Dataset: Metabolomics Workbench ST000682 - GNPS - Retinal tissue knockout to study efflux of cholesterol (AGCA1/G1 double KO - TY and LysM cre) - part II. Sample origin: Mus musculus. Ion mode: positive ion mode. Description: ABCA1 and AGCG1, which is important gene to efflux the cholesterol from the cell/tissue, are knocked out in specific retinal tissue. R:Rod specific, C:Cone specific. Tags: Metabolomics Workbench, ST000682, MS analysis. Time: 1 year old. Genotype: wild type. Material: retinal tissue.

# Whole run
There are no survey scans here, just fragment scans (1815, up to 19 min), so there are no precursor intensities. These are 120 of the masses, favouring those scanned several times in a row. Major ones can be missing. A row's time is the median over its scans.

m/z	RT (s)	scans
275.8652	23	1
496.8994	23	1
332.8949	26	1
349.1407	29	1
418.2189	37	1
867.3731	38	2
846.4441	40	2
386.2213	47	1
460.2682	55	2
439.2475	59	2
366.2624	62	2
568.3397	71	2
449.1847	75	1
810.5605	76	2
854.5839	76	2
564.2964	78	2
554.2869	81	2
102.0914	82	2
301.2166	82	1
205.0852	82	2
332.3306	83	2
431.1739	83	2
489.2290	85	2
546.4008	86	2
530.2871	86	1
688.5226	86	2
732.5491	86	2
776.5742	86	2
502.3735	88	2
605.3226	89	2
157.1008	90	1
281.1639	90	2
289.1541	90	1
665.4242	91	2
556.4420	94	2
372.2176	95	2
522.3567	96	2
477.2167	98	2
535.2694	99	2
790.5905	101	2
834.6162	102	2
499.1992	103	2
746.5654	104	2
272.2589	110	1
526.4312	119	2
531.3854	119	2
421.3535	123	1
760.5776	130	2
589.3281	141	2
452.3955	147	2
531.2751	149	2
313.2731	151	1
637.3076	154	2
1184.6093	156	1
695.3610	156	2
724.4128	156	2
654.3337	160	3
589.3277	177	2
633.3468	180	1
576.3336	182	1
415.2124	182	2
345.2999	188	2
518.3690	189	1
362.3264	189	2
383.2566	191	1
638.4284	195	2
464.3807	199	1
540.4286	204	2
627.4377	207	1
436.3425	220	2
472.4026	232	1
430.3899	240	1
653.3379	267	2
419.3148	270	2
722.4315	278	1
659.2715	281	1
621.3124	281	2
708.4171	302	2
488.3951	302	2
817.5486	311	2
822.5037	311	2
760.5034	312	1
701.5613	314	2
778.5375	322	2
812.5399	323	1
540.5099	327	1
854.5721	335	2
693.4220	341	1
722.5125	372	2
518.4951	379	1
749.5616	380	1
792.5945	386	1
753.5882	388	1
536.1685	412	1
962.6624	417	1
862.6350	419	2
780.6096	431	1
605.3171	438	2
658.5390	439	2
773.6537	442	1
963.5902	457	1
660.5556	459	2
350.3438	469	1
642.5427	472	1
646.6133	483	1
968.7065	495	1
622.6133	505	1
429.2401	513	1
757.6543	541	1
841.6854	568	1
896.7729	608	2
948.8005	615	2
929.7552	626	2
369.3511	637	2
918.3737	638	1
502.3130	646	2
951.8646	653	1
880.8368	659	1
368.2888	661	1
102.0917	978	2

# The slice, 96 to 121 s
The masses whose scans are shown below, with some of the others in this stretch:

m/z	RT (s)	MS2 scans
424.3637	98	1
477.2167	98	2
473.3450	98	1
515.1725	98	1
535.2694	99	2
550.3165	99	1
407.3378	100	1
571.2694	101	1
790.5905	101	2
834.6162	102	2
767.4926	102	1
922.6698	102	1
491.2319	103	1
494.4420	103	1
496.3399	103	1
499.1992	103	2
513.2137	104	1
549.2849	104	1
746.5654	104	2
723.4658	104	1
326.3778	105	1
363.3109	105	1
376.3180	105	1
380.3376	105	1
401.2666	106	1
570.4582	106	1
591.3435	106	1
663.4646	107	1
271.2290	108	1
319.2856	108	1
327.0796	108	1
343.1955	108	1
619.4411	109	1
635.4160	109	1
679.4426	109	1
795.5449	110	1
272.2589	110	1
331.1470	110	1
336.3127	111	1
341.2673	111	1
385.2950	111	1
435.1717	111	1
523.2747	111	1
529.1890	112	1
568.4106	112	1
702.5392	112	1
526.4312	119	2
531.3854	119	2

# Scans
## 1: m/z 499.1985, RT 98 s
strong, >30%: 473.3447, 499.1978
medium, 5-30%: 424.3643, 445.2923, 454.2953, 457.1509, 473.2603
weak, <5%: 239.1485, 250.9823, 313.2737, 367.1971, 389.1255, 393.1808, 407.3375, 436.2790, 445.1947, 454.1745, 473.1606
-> Tentative composition C22H38NaO7P2+. Another ion of the same compound would help confirm this. Much of the strong signal is not assigned to this ion.

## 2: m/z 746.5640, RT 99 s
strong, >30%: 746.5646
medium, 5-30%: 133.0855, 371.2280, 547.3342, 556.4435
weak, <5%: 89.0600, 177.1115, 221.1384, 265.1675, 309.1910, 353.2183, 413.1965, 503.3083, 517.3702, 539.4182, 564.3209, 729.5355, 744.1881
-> Tentative composition C37H80NO13+.
Chance of each structure for C37H76O13 [M+NH4]+:
CCCCCCCCCCCCCOCCOCCOCCOCCOCCOCCOCCOCCOCCOCCOCCOCCO (10%)
CCCCCCCCCCCC(C)OCCOCCOCCOCCOCCOCCOCCOCCOCCOCCOCCOCCO (in silico) (3%)
something else (87%)
Assigned peaks:
89.0600 C4H9O2+
133.0855 C6H13O3+
177.1115 C8H17O4+
371.2280 C16H35O9+
539.4182 C28H59O9+
547.3342 C24H51O13+
729.5355 C37H77O13+ (loss of NH3)
746.5646 C37H80NO13+ (precursor)

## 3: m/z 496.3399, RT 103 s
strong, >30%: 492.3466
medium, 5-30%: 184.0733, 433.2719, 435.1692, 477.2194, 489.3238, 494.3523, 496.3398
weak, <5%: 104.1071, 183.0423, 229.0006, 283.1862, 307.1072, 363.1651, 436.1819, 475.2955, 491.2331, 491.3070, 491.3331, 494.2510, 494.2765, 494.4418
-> Ion formula C24H51NO7P+; adduct and structure open. Much of the strong signal is not assigned to this ion.

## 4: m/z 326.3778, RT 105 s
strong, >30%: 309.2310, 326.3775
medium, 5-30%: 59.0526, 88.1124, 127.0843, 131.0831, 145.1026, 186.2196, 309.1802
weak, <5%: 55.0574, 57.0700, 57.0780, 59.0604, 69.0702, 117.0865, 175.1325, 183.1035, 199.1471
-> Tentative composition C22H48N+. This spectrum alone may not be enough to confirm it. Much of the strong signal is not assigned to this ion.

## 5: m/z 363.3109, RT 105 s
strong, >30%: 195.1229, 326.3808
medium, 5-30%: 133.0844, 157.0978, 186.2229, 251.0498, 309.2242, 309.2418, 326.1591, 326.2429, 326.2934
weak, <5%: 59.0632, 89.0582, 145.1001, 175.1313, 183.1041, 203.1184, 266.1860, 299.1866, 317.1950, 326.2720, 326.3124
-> Tentative composition C20H43O5+. Much of the strong signal is not assigned to this ion.

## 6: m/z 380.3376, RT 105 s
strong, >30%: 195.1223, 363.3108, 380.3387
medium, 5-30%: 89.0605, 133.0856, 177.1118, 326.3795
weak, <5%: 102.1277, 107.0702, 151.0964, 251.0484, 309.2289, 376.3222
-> [M+NH4]+ of C20H42O5; probably 3,6,9,12-Tetraoxatetracosan-1-ol, CCCCCCCCCCCCOCCOCCOCCOCCO or a near isomer. Class: Organooxygen compounds.
Assigned peaks:
195.1223 C8H19O5+
363.3108 C20H43O5+ (loss of NH3)
380.3387 C20H46NO5+ (precursor)

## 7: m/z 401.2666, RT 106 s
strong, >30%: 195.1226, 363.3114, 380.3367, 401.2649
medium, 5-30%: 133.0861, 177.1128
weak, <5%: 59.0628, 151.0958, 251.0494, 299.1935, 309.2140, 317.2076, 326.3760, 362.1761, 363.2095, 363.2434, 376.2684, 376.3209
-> Appears at about the same time as scan 6, and together they fit one molecule, C20H42O5, as [M+NH4]+ there and [M+K]+ here. That would make the ion C20H42KO5+.

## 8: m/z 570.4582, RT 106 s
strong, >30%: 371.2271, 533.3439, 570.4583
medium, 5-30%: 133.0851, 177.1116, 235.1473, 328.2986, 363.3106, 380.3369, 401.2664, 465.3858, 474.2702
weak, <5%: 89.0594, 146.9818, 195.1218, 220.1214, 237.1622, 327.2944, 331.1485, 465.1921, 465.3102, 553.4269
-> Ion formula C29H64NO9+; adduct and structure open. This scan alone may not settle the call.

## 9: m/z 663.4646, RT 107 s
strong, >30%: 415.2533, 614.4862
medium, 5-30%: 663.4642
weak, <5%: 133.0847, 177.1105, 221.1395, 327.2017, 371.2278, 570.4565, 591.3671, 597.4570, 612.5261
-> Tentative composition C33H68NaO11+. Another ion of the same compound would help confirm this. Much of the strong signal is not assigned to this ion.

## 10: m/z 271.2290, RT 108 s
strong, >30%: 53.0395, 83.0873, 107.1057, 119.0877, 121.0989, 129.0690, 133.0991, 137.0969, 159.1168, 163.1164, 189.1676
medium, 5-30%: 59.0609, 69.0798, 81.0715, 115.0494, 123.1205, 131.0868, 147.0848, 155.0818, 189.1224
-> Small ions: 59.0609 C2H7N2+, 53.0395 C4H5+. Formula: undetermined. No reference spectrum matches.

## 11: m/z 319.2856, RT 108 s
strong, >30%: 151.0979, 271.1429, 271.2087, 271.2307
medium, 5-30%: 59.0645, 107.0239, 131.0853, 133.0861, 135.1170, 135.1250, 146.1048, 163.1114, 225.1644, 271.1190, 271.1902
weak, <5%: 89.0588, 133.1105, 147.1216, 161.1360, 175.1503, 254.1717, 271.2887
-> Tentative composition C18H39O4+. This spectrum alone may not be enough to confirm it. Much of the strong signal is not assigned to this ion.

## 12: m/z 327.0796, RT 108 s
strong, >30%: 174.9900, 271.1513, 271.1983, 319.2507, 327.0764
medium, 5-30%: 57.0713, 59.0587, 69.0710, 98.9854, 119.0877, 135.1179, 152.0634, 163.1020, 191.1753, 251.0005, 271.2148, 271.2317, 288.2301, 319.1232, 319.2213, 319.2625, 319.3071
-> Small ions: 69.0710 C5H9+. Formula: undetermined. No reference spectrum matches.

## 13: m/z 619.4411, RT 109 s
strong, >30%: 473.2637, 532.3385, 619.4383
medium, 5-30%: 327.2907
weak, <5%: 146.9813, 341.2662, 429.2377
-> Tentative composition C31H64NaO10+. Another ion of the same compound would help confirm this. Much of the strong signal is not assigned to this ion.

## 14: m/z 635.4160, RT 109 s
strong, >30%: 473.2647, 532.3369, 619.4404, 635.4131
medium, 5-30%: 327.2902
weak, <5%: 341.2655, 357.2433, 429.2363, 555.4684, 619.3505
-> Tentative composition C31H64KO10+. Another ion of the same compound would help confirm this.

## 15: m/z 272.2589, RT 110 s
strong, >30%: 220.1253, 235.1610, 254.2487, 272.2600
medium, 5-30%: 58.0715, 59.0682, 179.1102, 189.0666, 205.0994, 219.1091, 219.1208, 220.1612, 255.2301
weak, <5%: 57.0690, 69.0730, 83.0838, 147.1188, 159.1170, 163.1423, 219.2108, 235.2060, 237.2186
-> C16H34NO2+; most likely C16H33NO2 as [M+H]+. No structure assigned. Much of the strong signal is not assigned to this ion.

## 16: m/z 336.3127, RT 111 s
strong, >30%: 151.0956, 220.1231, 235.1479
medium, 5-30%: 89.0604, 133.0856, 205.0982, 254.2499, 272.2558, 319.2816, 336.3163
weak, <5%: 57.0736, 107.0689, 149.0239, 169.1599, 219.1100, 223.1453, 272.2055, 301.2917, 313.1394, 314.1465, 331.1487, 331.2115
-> Tentatively Triethylene Glycol Monododecyl Ether, CCCCCCCCCCCCOCCOCCOCCO or a related isomer (C18H38O4, [M+NH4]+). This scan alone may not settle the call.
Assigned peaks:
151.0956 C6H15O4+
254.2499 C16H32NO+

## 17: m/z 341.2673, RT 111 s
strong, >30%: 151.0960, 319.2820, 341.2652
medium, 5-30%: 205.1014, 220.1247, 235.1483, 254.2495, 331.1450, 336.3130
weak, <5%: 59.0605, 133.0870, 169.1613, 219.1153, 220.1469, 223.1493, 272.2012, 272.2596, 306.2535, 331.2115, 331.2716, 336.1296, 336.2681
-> Appears at about the same time as scan 16, and together they fit one molecule, C18H38O4, as [M+NH4]+ there and [M+Na]+ here. So this ion is probably C18H38NaO4+.

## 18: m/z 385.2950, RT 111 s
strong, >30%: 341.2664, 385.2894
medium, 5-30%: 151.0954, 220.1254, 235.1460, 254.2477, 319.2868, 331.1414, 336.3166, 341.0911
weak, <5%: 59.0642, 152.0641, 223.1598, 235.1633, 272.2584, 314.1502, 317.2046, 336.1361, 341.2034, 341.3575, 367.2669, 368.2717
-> Formula candidates: C22H41O5+, score 0.27. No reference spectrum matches.

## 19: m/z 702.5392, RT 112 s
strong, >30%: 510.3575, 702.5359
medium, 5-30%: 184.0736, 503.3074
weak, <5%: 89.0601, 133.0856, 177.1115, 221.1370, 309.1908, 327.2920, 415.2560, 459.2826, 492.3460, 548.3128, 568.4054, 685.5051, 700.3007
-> Tentative composition C35H76NO12+.

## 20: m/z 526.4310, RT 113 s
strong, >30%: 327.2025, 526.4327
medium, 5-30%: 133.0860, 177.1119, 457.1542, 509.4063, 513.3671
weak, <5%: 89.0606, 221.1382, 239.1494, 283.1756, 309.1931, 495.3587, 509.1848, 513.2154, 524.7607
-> C27H60NO8+; most likely C27H56O8 as [M+NH4]+. No structure assigned.
Assigned peaks:
283.1756 C12H27O7+
327.2025 C14H31O8+
509.4063 C27H57O8+ (loss of NH3)
526.4327 C27H60NO8+ (precursor)

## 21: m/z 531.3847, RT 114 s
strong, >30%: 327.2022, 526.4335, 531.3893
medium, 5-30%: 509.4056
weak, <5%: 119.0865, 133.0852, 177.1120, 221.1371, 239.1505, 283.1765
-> Elutes with scan 20, and together they fit one molecule, C27H56O8, as [M+NH4]+ there and [M+Na]+ here. That would make the ion C27H56NaO8+.

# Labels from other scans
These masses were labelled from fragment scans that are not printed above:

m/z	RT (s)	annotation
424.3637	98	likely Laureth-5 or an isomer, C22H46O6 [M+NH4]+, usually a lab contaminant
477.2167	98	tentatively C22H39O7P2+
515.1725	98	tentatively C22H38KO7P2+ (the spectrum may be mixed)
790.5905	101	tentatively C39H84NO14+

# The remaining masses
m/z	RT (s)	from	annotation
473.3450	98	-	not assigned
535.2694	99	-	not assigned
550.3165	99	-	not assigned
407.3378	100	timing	probably [M+H]+ of the molecule that gives 424.3637 (likely Laureth-5 or an isomer), usually a lab contaminant
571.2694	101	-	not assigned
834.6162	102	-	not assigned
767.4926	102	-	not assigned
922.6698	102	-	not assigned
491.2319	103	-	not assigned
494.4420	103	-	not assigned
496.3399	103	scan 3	probably C24H51NO7P+ (the spectrum may be mixed)
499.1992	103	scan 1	tentatively C22H38NaO7P2+ (the spectrum may be mixed)
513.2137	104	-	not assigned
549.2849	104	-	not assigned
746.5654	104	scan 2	tentatively C37H80NO13+
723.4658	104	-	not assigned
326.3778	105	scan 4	tentatively C22H48N+ (the spectrum may be mixed)
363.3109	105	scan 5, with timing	probably [M+H]+ of the molecule that gives 380.3376 (likely 3,6,9,12-Tetraoxatetracosan-1-ol or an isomer), usually a lab contaminant
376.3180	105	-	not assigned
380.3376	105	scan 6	likely 3,6,9,12-Tetraoxatetracosan-1-ol or an isomer, C20H42O5 [M+NH4]+, usually a lab contaminant
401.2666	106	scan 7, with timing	probably [M+K]+ of the molecule that gives 380.3376 (likely 3,6,9,12-Tetraoxatetracosan-1-ol or an isomer), usually a lab contaminant
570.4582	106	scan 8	probably C29H64NO9+
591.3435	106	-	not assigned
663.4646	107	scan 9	tentatively C33H68NaO11+ (the spectrum may be mixed)
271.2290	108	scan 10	not assigned
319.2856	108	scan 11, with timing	probably [M+H]+ of the molecule that gives 336.3127 (tentatively Triethylene Glycol Monododecyl Ether or an isomer), usually a lab contaminant
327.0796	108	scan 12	not assigned
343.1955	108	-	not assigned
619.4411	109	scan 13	tentatively C31H64NaO10+ (the spectrum may be mixed)
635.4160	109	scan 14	tentatively C31H64KO10+
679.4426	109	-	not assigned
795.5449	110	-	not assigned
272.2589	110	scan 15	probably C16H33NO2 [M+H]+ (the spectrum may be mixed)
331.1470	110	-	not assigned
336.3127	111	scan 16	tentatively Triethylene Glycol Monododecyl Ether or an isomer, C18H38O4 [M+NH4]+, usually a lab contaminant
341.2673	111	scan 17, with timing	probably [M+Na]+ of the molecule that gives 336.3127 (tentatively Triethylene Glycol Monododecyl Ether or an isomer), usually a lab contaminant
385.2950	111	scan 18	not assigned
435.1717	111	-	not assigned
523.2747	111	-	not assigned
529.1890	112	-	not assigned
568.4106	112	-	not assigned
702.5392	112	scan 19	tentatively C35H76NO12+
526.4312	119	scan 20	probably C27H56O8 [M+NH4]+
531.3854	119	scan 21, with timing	probably [M+Na]+ of the molecule that gives 526.4312 (C27H56O8)

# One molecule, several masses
- At 98 s, 2 masses probably come from one molecule, likely Laureth-5 or an isomer (C22H46O6), usually a lab contaminant: 424.3637 [M+NH4]+ and 407.3378 [M+H]+.
- At 105 s, 3 masses probably come from one molecule, likely 3,6,9,12-Tetraoxatetracosan-1-ol or an isomer (C20H42O5), usually a lab contaminant: 380.3376 [M+NH4]+, 363.3109 [M+H]+ and 401.2666 [M+K]+.
- At 111 s, 3 masses probably come from one molecule, tentatively Triethylene Glycol Monododecyl Ether or an isomer (C18H38O4), usually a lab contaminant: 336.3127 [M+NH4]+, 319.2856 [M+H]+ and 341.2673 [M+Na]+.
- At 119 s, 2 masses probably come from one molecule, C27H56O8: 526.4312 [M+NH4]+ and 531.3854 [M+Na]+.